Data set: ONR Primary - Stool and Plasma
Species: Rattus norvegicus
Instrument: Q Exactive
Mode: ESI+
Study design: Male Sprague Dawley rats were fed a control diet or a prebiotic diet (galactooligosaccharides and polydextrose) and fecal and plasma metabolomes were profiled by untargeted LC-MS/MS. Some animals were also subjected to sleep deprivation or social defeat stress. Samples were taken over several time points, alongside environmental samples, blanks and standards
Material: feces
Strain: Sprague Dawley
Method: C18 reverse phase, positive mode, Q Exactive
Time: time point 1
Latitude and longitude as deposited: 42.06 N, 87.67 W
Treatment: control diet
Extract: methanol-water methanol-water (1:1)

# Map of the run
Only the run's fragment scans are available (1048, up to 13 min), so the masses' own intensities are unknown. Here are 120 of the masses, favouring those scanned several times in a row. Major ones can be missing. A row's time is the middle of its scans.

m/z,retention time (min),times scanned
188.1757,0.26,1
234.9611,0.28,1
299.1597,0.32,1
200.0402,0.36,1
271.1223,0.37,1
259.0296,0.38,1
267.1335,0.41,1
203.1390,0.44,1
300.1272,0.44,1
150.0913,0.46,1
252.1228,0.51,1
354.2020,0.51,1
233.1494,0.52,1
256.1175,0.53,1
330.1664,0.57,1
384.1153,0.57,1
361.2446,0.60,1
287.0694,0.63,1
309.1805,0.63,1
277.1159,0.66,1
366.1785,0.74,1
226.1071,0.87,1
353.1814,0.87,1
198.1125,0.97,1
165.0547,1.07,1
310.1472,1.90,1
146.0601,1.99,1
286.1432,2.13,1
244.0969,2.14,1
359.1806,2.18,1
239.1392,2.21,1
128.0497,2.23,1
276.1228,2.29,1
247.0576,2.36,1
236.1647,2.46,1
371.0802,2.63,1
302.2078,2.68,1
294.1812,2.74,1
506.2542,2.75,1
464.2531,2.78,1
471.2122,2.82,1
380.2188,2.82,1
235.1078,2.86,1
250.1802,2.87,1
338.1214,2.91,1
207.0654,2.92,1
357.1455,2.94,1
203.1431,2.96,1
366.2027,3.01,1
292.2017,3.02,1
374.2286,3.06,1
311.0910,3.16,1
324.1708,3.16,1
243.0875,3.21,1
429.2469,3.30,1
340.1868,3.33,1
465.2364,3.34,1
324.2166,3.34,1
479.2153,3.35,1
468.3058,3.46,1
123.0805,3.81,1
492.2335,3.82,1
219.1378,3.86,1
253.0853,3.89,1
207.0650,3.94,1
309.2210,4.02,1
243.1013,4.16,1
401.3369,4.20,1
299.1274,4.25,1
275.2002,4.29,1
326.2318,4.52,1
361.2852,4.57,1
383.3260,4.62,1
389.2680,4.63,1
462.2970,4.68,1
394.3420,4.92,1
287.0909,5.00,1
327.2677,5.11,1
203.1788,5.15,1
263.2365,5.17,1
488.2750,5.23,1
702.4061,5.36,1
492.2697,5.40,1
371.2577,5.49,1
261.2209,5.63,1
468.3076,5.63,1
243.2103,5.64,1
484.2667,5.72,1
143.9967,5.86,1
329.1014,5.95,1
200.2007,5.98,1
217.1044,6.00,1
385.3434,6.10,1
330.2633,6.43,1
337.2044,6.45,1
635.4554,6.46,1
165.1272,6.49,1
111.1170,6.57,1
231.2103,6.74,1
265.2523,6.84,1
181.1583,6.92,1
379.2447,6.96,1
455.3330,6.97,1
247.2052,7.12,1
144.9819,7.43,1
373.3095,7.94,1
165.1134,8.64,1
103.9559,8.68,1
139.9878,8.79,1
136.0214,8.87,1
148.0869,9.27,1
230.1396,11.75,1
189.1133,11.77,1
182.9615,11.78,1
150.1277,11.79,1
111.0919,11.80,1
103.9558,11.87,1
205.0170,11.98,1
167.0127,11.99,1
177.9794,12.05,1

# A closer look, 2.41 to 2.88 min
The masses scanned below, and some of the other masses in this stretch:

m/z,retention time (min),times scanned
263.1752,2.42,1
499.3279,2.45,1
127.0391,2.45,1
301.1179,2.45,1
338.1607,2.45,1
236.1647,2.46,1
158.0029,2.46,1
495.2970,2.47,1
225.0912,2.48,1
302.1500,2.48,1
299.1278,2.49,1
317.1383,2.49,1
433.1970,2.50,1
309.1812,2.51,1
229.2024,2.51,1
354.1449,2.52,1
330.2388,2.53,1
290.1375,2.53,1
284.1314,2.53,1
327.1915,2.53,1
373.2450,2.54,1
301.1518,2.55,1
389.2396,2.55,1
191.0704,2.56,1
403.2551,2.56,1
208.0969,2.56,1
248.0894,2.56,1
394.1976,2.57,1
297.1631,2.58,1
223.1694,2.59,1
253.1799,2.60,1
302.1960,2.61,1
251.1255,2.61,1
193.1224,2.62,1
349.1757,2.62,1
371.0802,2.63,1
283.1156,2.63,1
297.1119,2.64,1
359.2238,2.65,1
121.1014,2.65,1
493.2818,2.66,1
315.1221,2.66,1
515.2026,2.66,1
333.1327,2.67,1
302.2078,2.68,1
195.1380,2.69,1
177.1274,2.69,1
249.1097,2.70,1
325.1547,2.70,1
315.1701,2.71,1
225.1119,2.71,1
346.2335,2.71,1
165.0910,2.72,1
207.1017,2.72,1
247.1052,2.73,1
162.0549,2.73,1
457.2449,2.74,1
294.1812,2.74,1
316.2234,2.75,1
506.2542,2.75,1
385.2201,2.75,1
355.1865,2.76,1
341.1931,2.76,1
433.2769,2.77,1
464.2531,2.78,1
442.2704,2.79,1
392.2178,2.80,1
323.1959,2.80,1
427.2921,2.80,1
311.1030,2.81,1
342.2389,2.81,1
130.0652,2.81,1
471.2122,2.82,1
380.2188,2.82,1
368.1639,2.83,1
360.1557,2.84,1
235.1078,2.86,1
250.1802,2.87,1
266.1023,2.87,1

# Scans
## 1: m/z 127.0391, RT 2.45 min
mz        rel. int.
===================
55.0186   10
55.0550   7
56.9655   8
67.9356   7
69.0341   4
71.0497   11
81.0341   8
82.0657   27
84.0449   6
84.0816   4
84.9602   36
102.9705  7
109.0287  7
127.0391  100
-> Mass differences fit H2O to 109.0287, CH2O2 to 81.0341. By mass alone: 109.0287 C6H5O2+, 81.0341 C5H5O+, 71.0497 C4H7O+, 69.0341 C4H5O+. No formula scored well. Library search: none.

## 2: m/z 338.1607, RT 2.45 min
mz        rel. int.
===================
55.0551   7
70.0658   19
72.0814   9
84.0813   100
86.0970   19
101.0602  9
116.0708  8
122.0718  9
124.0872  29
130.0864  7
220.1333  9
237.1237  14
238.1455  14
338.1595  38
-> By mass alone: 130.0864 C6H12NO2+, 124.0872 C6H10N3+, 122.0718 C6H8N3+, 116.0708 C5H10NO2+, 101.0602 C5H9O2+, 86.0970 C5H12N+, 84.0813 C5H10N+, 72.0814 C4H10N+, 70.0658 C4H8N+. Commonly read as 86.0970 (leucine or isoleucine immonium), 84.0813 (lysine or pipecolate immonium), 70.0658 (proline immonium), though other structures fit. No formula scored well. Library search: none.

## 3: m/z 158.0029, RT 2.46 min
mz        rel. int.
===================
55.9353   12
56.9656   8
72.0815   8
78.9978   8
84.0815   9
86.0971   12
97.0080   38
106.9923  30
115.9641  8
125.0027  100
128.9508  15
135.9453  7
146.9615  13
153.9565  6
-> No formula scored well. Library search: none.

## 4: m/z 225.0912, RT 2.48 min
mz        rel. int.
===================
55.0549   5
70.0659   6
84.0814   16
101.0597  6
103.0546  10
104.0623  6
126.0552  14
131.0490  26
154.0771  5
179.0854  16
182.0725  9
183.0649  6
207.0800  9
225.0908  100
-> Mass differences fit CH2O2 to 179.0854. By mass alone: 103.0546 C8H7+, 101.0597 C5H9O2+, 84.0814 C5H10N+, 70.0659 C4H8N+, 55.0549 C4H7+. Commonly read as 84.0814 (lysine or pipecolate immonium), 70.0659 (proline immonium), though other structures fit. No formula scored well. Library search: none.

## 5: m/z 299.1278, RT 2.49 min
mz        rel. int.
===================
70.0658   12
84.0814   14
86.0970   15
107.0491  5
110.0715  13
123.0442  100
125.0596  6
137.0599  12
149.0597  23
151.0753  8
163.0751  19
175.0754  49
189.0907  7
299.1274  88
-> By mass alone: 125.0596 C7H9O2+, 123.0442 C7H7O2+, 110.0715 C5H8N3+, 86.0970 C5H12N+, 84.0814 C5H10N+, 70.0658 C4H8N+. Commonly read as 86.0970 (leucine or isoleucine immonium), though other structures fit. No formula scored well. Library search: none.

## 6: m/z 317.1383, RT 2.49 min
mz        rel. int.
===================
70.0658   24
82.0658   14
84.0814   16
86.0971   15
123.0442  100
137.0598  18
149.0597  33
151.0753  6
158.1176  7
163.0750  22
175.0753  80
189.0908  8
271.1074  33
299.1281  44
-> Mass differences fit H2O to 299.1281. By mass alone: 158.1176 C8H16NO2+, 123.0442 C7H7O2+, 86.0971 C5H12N+, 84.0814 C5H10N+, 82.0658 C5H8N+, 70.0658 C4H8N+. Commonly read as 84.0814 (lysine or pipecolate immonium), 70.0658 (proline immonium), though other structures fit. No formula scored well. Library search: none.

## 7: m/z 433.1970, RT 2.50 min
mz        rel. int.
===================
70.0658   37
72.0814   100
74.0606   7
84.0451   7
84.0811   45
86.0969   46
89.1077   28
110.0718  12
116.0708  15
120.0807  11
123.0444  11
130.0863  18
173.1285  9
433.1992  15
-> By mass alone: 173.1285 C8H17N2O2+, 130.0863 C6H12NO2+, 123.0444 C7H7O2+, 120.0807 C8H10N+, 116.0708 C5H10NO2+, 110.0718 C5H8N3+, 89.1077 C4H13N2+, 86.0969 C5H12N+, 84.0811 C5H10N+, 84.0451 C4H6NO+, 74.0606 C3H8NO+, 72.0814 C4H10N+, 70.0658 C4H8N+. Commonly read as 86.0969 (leucine or isoleucine immonium), 84.0811 (lysine or pipecolate immonium), 70.0658 (proline immonium), though other structures fit. Tentative formulas, best first: C22H29N2O7+ 0.32. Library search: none.

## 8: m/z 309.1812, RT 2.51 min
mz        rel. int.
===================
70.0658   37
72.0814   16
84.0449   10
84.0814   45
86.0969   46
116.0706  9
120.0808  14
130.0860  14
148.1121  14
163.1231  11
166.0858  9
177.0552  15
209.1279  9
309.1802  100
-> C16H25N2O4+; most likely C16H24N2O4 as [M+H]+. No structure assigned.
Peaks:
- 70.0658: C4H8N+
- 72.0814: C4H10N+
- 84.0449: C4H6NO+
- 84.0814: C5H10N+
- 86.0969: C5H12N+
- 116.0706: C5H10NO2+
- 120.0808: C8H10N+
- 130.0860: C6H12NO2+
- 148.1121: C10H14N+
- 163.1231: C10H15N2+
- 166.0858: C9H12NO2+
- 177.0552: C10H9O3+
- 209.1279: C11H17N2O2+
- 309.1802: C16H25N2O4+ (precursor)

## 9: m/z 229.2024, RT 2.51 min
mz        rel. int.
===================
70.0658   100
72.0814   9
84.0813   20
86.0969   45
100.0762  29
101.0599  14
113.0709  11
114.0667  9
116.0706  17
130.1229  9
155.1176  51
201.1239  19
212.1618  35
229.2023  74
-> C11H25N4O+; most likely C11H24N4O as [M+H]+. No structure assigned. A better scan would help confirm this.
Possible structures for C11H24N4O [M+H]+ (probability):
- NCCCNCCCCN1CCCNC1=O (in silico), p=0.13
- N-(3-aminopropyl)-N'-(3-isocyanatopropyl)butane-1,4-diamine, NCCCNCCCCNCCCN=C=O, p=0.03
- none of these, p=0.84
Peaks:
- 70.0658: C4H8N+
- 72.0814: C4H10N+
- 84.0813: C5H10N+
- 86.0969: C5H12N+
- 100.0762: C5H10NO+
- 113.0709: C5H9N2O+
- 114.0667: C4H8N3O+
- 130.1229: C7H16NO+ (loss of C4H9N3)
- 155.1176: C8H15N2O+ (loss of C3H10N2)
- 229.2023: C11H25N4O+ (precursor)

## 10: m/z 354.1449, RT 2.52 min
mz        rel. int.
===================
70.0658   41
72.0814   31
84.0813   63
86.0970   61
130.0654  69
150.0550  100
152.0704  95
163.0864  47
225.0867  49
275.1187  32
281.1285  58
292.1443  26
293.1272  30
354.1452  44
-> Tentatively Cc1ncc(CO)c(C2NC(C(=O)O)Cc3c2[nH]c2ccccc32)c1O (C19H19N3O4, [M+H]+).
Possible structures for C19H19N3O4 [M+H]+ (probability):
- Cc1ncc(CO)c(C2NC(C(=O)O)Cc3c2[nH]c2ccccc32)c1O, p=0.52
- none of these, p=0.48
Peaks:
- 70.0658: C4H8N+
- 72.0814: C4H10N+
- 84.0813: C5H10N+
- 86.0970: C5H12N+
- 130.0654: C9H8N+
- 150.0550: C8H8NO2+
- 152.0704: C8H10NO2+
- 163.0864: C9H11N2O+
- 225.0867: C10H13N2O4+
- 275.1187: C18H15N2O+ (loss of CH5NO3)
- 281.1285: C17H17N2O2+ (loss of C2H3NO2)
- 292.1443: C18H18N3O+ (loss of CH2O3)
- 354.1452: C19H20N3O4+ (precursor)

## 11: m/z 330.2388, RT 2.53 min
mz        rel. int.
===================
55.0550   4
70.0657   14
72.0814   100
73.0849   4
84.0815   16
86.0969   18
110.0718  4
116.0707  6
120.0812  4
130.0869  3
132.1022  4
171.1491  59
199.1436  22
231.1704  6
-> C16H32N3O4+; most likely C16H31N3O4 as [M+H]+. No structure assigned.
Possible structures for C16H31N3O4 [M+H]+ (probability):
- Val-Val-Leu, CC(C)CC(NC(=O)C(NC(=O)C(N)C(C)C)C(C)C)C(=O)O, p=0.29
- Val-Val-Ile, CCC(C)C(NC(=O)C(NC(=O)C(N)C(C)C)C(C)C)C(=O)O, p=0.18
- none of these, p=0.53
Peaks:
- 70.0657: C4H8N+
- 72.0814: C4H10N+
- 84.0815: C5H10N+
- 86.0969: C5H12N+
- 116.0707: C5H10NO2+
- 120.0812: C8H10N+
- 171.1491: C9H19N2O+
- 199.1436: C10H19N2O2+
- 231.1704: C11H23N2O3+ (loss of C5H9NO)

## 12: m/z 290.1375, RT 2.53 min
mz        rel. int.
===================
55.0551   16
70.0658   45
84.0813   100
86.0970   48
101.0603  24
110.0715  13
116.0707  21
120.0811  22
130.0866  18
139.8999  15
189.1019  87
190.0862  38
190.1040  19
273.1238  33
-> Tentative composition C16H20NO4+.
Peaks:
- 55.0551: C4H7+
- 70.0658: C4H8N+
- 84.0813: C5H10N+
- 86.0970: C5H12N+
- 101.0603: C5H9O2+
- 116.0707: C5H10NO2+
- 120.0811: C8H10N+
- 130.0866: C6H12NO2+
- 190.0862: C11H12NO2+

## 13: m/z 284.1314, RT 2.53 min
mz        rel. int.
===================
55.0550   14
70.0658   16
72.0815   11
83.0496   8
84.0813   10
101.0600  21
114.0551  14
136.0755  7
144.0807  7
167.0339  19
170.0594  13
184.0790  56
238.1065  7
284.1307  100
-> By mass alone: 114.0551 C5H8NO2+, 101.0600 C5H9O2+, 84.0813 C5H10N+, 83.0496 C5H7O+, 70.0658 C4H8N+. Commonly read as 84.0813 (lysine or pipecolate immonium), 70.0658 (proline immonium), though other structures fit. No formula scored well. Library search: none.

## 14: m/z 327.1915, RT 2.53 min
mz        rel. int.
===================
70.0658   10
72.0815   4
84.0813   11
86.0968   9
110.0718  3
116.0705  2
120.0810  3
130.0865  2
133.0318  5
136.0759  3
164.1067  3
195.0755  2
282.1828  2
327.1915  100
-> Tentative composition C16H27N2O5+. Another ion of the same compound would help confirm this.
Peaks:
- 70.0658: C4H8N+
- 72.0815: C4H10N+
- 84.0813: C5H10N+
- 86.0968: C5H12N+
- 116.0705: C5H10NO2+
- 120.0810: C8H10N+
- 130.0865: C6H12NO2+
- 136.0759: C8H10NO+
- 164.1067: C10H14NO+
- 327.1915: C16H27N2O5+ (precursor)

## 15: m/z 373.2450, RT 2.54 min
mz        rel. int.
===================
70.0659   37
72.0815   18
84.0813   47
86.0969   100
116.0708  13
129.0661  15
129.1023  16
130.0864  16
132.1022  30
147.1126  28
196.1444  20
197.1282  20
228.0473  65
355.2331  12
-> [M+H]+ of C17H32N4O5; a weak lead is Gln-Leu-Ile, CCC(C)C(NC(=O)C(CC(C)C)NC(=O)C(N)CCC(N)=O)C(=O)O or something close to it.
Peaks:
- 70.0659: C4H8N+
- 72.0815: C4H10N+
- 84.0813: C5H10N+
- 86.0969: C5H12N+
- 116.0708: C5H10NO2+
- 129.0661: C5H9N2O2+
- 129.1023: C6H13N2O+
- 130.0864: C6H12NO2+
- 132.1022: C6H14NO2+
- 147.1126: C6H15N2O2+
- 196.1444: C10H18N3O+
- 197.1282: C10H17N2O2+

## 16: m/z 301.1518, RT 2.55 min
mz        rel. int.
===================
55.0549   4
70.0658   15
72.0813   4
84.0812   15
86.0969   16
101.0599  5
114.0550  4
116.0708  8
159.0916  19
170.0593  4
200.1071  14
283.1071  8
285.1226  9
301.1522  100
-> C15H22N2NaO3+; most likely C15H22N2O3 as [M+Na]+. No structure assigned. Class: Carboxylic acids and derivatives. Another ion of the same compound would help confirm this.
Peaks:
- 55.0549: C4H7+
- 70.0658: C4H8N+
- 72.0813: C4H10N+
- 84.0812: C5H10N+
- 86.0969: C5H12N+
- 101.0599: C5H9O2+
- 114.0550: C5H8NO2+
- 116.0708: C5H10NO2+
- 159.0916: C10H11N2+
- 200.1071: C13H14NO+
- 301.1522: C15H22N2NaO3+ (precursor)

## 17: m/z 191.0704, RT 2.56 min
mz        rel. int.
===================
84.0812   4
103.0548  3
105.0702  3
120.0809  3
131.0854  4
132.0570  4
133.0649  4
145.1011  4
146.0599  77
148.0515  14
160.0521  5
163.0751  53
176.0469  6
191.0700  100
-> Likely 3,4-Dimethoxycinnamic acid, COc1ccc(C=CC(=O)O)cc1OC (C11H12O4, [M+H-H2O]+).

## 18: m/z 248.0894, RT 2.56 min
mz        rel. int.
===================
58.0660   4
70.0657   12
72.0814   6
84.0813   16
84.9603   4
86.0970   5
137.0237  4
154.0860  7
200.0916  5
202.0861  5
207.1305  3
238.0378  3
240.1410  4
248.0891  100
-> C11H15NNaO4+; most likely C11H15NO4 as [M+Na]+. No structure assigned. A better scan would help confirm this.
Possible structures for C11H15NO4 [M+Na]+ (probability):
- Etilevodopa, CCOC(=O)C(N)Cc1ccc(O)c(O)c1, p=0.24
- COC(=O)C1=C(C)NC(C)=C(C(=O)OC)C1, p=0.03
- none of these, p=0.73
Peaks:
- 58.0660: C3H8N+
- 70.0657: C4H8N+
- 72.0814: C4H10N+
- 84.0813: C5H10N+
- 86.0970: C5H12N+
- 137.0237: C7H5O3+
- 154.0860: C8H12NO2+ (loss of C3H3NaO2)
- 200.0916: C9H14NO4+ (loss of C2HNa)
- 248.0891: C11H15NNaO4+ (precursor)

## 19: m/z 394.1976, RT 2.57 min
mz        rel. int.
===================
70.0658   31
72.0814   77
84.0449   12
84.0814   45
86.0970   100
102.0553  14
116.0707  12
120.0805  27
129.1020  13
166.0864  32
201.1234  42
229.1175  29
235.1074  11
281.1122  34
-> C19H28N3O6+; most likely C19H27N3O6 as [M+H]+. No structure assigned.
Possible structures for C19H27N3O6 [M+H]+ (probability):
- Ile-Asp-Phe, CCC(C)C(N)C(=O)NC(CC(=O)O)C(=O)NC(Cc1ccccc1)C(=O)O, p=0.16
- none of these, p=0.84
Peaks:
- 70.0658: C4H8N+
- 72.0814: C4H10N+
- 84.0449: C4H6NO+
- 84.0814: C5H10N+
- 86.0970: C5H12N+
- 102.0553: C4H8NO2+
- 116.0707: C5H10NO2+
- 120.0805: C8H10N+
- 129.1020: C6H13N2O+
- 166.0864: C9H12NO2+
- 201.1234: C9H17N2O3+
- 235.1074: C12H15N2O3+

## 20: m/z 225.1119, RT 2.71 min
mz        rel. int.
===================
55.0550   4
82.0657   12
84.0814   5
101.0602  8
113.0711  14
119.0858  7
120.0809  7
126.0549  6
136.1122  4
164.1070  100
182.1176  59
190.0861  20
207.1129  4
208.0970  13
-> Ion formula C12H17O4+; adduct and structure open. Another ion of the same compound would help confirm this. Some main peaks are unassigned, so the spectrum may be mixed.

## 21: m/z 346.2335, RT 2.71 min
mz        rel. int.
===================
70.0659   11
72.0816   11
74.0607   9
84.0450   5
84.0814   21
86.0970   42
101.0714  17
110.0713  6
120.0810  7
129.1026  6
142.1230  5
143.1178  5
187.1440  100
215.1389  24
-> C16H32N3O5+; most likely C16H31N3O5 as [M+H]+. No structure assigned. Class: Polypeptides.
Possible structures for C16H31N3O5 [M+H]+ (probability):
- Thr-Ile-Ile, CCC(C)C(NC(=O)C(NC(=O)C(N)C(C)O)C(C)CC)C(=O)O, p=0.18
- Thr-Leu-Ile, CCC(C)C(NC(=O)C(CC(C)C)NC(=O)C(N)C(C)O)C(=O)O, p=0.05
- Thr-Ile-Leu, CCC(C)C(NC(=O)C(N)C(C)O)C(=O)NC(CC(C)C)C(=O)O, p=0.04
- none of these, p=0.73
Peaks:
- 70.0659: C4H8N+
- 72.0816: C4H10N+
- 74.0607: C3H8NO+
- 84.0450: C4H6NO+
- 84.0814: C5H10N+
- 86.0970: C5H12N+
- 101.0714: C4H9N2O+
- 110.0713: C5H8N3+
- 120.0810: C8H10N+
- 129.1026: C6H13N2O+
- 142.1230: C8H16NO+
- 143.1178: C7H15N2O+
- 187.1440: C9H19N2O2+
- 215.1389: C10H19N2O3+

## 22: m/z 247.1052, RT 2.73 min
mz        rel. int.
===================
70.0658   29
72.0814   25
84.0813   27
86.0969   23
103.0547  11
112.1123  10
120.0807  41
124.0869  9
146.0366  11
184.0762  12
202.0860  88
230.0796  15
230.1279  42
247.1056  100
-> C11H16N2NaO3+; most likely C11H16N2O3 as [M+Na]+. No structure assigned. Another ion of the same compound would help confirm this.
Peaks:
- 70.0658: C4H8N+
- 72.0814: C4H10N+
- 84.0813: C5H10N+
- 86.0969: C5H12N+
- 103.0547: C8H7+
- 112.1123: C7H14N+
- 120.0807: C8H10N+
- 146.0366: C9H6O2+•
- 230.0796: C11H13NNaO3+ (loss of NH3)
- 247.1056: C11H16N2NaO3+ (precursor)

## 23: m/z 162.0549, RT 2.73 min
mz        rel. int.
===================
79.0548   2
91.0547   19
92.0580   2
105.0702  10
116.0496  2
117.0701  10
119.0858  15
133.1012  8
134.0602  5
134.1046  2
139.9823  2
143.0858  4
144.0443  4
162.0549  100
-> C9H8NO2+; most likely C9H7NO2 as [M+H]+. No structure assigned.

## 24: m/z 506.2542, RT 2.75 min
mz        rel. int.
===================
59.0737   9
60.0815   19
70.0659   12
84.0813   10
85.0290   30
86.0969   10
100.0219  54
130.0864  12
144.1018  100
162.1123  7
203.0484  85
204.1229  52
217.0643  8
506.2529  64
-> Tentative composition C25H41NNaO6S+. The call may need more than this one scan.
Peaks:
- 60.0815: C3H10N+
- 70.0659: C4H8N+
- 84.0813: C5H10N+
- 85.0290: C4H5O2+
- 86.0969: C5H12N+
- 100.0219: C4H6NS+
- 130.0864: C6H12NO2+
- 144.1018: C7H14NO2+
- 162.1123: C7H16NO3+
- 204.1229: C9H18NO4+
- 217.0643: C16H9O+
- 506.2529: C25H41NNaO6S+ (precursor)

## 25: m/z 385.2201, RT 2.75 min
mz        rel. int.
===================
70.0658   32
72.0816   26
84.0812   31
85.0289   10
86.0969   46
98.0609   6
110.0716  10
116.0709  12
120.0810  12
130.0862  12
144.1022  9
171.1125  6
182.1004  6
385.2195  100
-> By mass alone: 144.1022 C7H14NO2+, 130.0862 C6H12NO2+, 120.0810 C8H10N+, 116.0709 C5H10NO2+, 110.0716 C5H8N3+, 86.0969 C5H12N+, 85.0289 C4H5O2+, 84.0812 C5H10N+, 70.0658 C4H8N+. Commonly read as 120.0810 (phenylalanine immonium), 110.0716 (histidine immonium), 86.0969 (leucine or isoleucine immonium), though other structures fit. No formula scored well. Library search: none.

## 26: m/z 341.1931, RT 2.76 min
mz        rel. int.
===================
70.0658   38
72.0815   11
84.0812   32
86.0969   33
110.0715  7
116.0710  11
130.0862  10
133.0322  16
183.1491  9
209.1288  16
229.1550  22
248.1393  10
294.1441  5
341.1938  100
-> By mass alone: 130.0862 C6H12NO2+, 116.0710 C5H10NO2+, 110.0715 C5H8N3+, 86.0969 C5H12N+, 84.0812 C5H10N+, 72.0815 C4H10N+, 70.0658 C4H8N+. Commonly read as 110.0715 (histidine immonium), 86.0969 (leucine or isoleucine immonium), 84.0812 (lysine or pipecolate immonium), though other structures fit. Tentative formulas, best first: C14H25N6O4+ 0.15. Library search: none.

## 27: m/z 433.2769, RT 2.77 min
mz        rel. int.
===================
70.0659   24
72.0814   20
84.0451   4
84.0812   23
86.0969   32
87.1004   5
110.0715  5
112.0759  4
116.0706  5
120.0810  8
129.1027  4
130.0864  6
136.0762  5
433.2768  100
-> By mass alone: 136.0762 C8H10NO+, 130.0864 C6H12NO2+, 129.1027 C6H13N2O+, 120.0810 C8H10N+, 116.0706 C5H10NO2+, 112.0759 C6H10NO+, 110.0715 C5H8N3+, 86.0969 C5H12N+, 84.0812 C5H10N+, 84.0451 C4H6NO+, 72.0814 C4H10N+. Commonly read as 136.0762 (tyrosine immonium), 120.0810 (phenylalanine immonium), 110.0715 (histidine immonium), though other structures fit. No formula scored well. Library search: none.

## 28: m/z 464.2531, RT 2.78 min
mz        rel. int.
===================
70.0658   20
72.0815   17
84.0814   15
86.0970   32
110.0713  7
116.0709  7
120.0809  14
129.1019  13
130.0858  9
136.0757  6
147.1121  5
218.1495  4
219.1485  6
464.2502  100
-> By mass alone: 136.0757 C8H10NO+, 120.0809 C8H10N+, 116.0709 C5H10NO2+, 110.0713 C5H8N3+, 86.0970 C5H12N+, 84.0814 C5H10N+, 72.0815 C4H10N+, 70.0658 C4H8N+. Commonly read as 136.0757 (tyrosine immonium), 120.0809 (phenylalanine immonium), 110.0713 (histidine immonium), though other structures fit. Tentative formulas, best first: C19H38N5O6S+ 0.12. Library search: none.

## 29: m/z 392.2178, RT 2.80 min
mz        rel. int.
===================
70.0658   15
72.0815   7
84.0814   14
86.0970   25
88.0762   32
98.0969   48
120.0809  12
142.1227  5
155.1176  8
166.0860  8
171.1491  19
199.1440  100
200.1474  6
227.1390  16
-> Tentative composition C20H30N3O5+.
Peaks:
- 70.0658: C4H8N+
- 72.0815: C4H10N+
- 84.0814: C5H10N+
- 86.0970: C5H12N+
- 88.0762: C4H10NO+
- 98.0969: C6H12N+
- 120.0809: C8H10N+
- 142.1227: C8H16NO+
- 155.1176: C8H15N2O+
- 166.0860: C9H12NO2+
- 171.1491: C9H19N2O+
- 199.1440: C10H19N2O2+
- 227.1390: C11H19N2O3+

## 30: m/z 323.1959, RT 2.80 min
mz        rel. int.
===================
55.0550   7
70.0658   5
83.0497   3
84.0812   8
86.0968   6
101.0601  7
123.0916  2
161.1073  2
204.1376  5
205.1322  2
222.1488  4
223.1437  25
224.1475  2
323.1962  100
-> Tentative composition C17H27N2O4+. Another ion of the same compound would help confirm this.
Peaks:
- 55.0550: C4H7+
- 70.0658: C4H8N+
- 83.0497: C5H7O+
- 84.0812: C5H10N+
- 86.0968: C5H12N+
- 101.0601: C5H9O2+
- 123.0916: C7H11N2+
- 161.1073: C10H13N2+
- 204.1376: C13H18NO+
- 222.1488: C13H20NO2+
- 223.1437: C12H19N2O2+
- 323.1962: C17H27N2O4+ (precursor)

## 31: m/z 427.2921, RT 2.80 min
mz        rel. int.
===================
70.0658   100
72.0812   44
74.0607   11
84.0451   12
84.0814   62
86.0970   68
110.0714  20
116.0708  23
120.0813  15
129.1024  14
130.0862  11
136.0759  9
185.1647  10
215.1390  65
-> C21H39N4O5+; most likely C21H38N4O5 as [M+H]+. No structure assigned.
Peaks:
- 70.0658: C4H8N+
- 72.0812: C4H10N+
- 74.0607: C3H8NO+
- 84.0451: C4H6NO+
- 84.0814: C5H10N+
- 86.0970: C5H12N+
- 110.0714: C5H8N3+
- 116.0708: C5H10NO2+
- 120.0813: C8H10N+
- 129.1024: C6H13N2O+
- 130.0862: C6H12NO2+
- 136.0759: C8H10NO+
- 185.1647: C10H21N2O+
- 215.1390: C10H19N2O3+

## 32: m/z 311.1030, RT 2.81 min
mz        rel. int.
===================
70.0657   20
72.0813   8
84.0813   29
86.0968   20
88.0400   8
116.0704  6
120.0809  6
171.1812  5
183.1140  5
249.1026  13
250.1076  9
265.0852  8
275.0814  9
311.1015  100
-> By mass alone: 120.0809 C8H10N+, 116.0704 C5H10NO2+, 88.0400 C3H6NO2+, 86.0968 C5H12N+, 84.0813 C5H10N+, 72.0813 C4H10N+, 70.0657 C4H8N+. Commonly read as 120.0809 (phenylalanine immonium), 86.0968 (leucine or isoleucine immonium), 84.0813 (lysine or pipecolate immonium), though other structures fit. Tentative formulas, best first: C17H15N2O4+ 0.20. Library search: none.

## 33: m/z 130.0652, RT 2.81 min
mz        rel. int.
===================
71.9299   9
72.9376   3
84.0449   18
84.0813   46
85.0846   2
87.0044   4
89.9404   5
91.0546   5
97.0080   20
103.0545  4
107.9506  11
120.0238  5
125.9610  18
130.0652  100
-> Tentative composition C9H8N+. A better scan would help confirm this.

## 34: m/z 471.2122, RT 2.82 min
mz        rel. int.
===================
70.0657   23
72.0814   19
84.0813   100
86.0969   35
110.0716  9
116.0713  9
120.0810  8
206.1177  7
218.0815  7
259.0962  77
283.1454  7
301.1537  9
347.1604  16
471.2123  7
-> By mass alone: 120.0810 C8H10N+, 116.0713 C5H10NO2+, 110.0716 C5H8N3+, 86.0969 C5H12N+, 84.0813 C5H10N+, 72.0814 C4H10N+, 70.0657 C4H8N+. Commonly read as 86.0969 (leucine or isoleucine immonium), 84.0813 (lysine or pipecolate immonium), 70.0657 (proline immonium), though other structures fit. No formula scored well. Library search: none.

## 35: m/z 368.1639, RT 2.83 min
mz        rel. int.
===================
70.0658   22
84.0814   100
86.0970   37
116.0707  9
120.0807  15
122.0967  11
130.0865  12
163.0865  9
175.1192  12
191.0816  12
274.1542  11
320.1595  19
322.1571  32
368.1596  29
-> By mass alone: 130.0865 C6H12NO2+, 122.0967 C8H12N+, 120.0807 C8H10N+, 116.0707 C5H10NO2+, 86.0970 C5H12N+, 84.0814 C5H10N+, 70.0658 C4H8N+. Commonly read as 120.0807 (phenylalanine immonium), 86.0970 (leucine or isoleucine immonium), 84.0814 (lysine or pipecolate immonium), though other structures fit. No formula scored well. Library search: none.

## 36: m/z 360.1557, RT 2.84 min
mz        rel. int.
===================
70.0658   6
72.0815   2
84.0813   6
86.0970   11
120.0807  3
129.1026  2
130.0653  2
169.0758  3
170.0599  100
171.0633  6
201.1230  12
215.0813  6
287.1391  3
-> By mass alone: 86.0970 C5H12N+, 84.0813 C5H10N+, 70.0658 C4H8N+. Tentative formulas, best first: C18H22N3O5+ 0.16. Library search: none.

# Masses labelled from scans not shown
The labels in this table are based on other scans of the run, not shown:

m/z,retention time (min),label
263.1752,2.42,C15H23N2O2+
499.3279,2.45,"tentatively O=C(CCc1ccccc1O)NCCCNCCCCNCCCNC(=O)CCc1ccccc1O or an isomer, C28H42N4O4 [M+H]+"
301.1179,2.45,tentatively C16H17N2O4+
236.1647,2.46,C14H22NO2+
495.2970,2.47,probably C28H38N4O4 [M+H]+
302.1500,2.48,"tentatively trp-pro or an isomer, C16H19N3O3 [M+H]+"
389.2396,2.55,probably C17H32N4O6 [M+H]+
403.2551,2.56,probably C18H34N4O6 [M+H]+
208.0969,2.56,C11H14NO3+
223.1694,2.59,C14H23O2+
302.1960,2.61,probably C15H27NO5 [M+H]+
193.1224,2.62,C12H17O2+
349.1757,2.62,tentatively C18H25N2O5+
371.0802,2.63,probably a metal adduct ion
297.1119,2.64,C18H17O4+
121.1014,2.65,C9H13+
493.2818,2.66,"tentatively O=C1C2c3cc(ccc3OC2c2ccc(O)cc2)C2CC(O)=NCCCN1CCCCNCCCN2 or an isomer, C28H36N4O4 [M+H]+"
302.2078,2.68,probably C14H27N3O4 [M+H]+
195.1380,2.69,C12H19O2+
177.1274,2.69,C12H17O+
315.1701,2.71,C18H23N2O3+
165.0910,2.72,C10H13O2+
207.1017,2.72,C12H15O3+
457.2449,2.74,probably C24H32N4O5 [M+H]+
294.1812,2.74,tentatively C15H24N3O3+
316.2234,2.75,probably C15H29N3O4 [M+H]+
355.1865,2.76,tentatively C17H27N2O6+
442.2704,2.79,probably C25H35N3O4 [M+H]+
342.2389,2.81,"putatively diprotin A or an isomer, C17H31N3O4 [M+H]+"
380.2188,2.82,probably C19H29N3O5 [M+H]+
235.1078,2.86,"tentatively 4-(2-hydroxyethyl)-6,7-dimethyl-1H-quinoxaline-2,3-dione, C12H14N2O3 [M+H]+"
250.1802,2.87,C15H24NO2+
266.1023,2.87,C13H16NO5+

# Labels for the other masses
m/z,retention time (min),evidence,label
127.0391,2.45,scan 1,unknown
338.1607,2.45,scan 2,unknown
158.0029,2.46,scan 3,unknown
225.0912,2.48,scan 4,unknown
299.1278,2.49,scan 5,unknown
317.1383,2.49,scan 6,unknown
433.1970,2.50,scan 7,unknown
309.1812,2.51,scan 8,probably C16H24N2O4 [M+H]+
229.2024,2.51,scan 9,probably C11H24N4O [M+H]+
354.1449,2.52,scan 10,"tentatively Cc1ncc(CO)c(C2NC(C(=O)O)Cc3c2[nH]c2ccccc32)c1O, C19H19N3O4 [M+H]+"
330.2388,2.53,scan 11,probably C16H31N3O4 [M+H]+
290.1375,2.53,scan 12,tentatively C16H20NO4+
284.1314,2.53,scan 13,unknown
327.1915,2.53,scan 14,tentatively C16H27N2O5+
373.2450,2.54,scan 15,"tentatively Gln-Leu-Ile or an isomer, C17H32N4O5 [M+H]+"
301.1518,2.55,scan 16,probably C15H22N2O3 [M+Na]+
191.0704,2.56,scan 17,"likely 3,4-Dimethoxycinnamic acid, C11H12O4 [M+H-H2O]+"
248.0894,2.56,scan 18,probably C11H15NO4 [M+Na]+
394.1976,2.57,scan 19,probably C19H27N3O6 [M+H]+
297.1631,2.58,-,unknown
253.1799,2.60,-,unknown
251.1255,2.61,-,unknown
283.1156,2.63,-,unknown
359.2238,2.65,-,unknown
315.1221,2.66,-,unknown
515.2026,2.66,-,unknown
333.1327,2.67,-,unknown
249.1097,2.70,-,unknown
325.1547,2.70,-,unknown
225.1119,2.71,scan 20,probably C12H17O4+ (the spectrum may be mixed)
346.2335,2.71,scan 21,probably C16H31N3O5 [M+H]+
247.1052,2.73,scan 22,probably C11H16N2O3 [M+Na]+
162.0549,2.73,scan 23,probably C9H7NO2 [M+H]+
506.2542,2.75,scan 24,tentatively C25H41NNaO6S+
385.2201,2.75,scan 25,unknown
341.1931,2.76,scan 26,unknown
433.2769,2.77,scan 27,unknown
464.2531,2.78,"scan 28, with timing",probably [M+Na]+ of the molecule that gives 442.2704 (C25H35N3O4)
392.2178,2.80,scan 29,tentatively C20H30N3O5+
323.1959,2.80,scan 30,tentatively C17H27N2O4+
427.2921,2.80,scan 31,probably C21H38N4O5 [M+H]+
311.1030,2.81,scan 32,unknown
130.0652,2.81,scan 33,tentatively C9H8N+
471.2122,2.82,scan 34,unknown
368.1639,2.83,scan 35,unknown
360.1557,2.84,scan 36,unknown

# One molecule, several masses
- At 2.79 min, 2 masses probably come from one molecule, C25H35N3O4: 442.2704 [M+H]+ and 464.2531 [M+Na]+.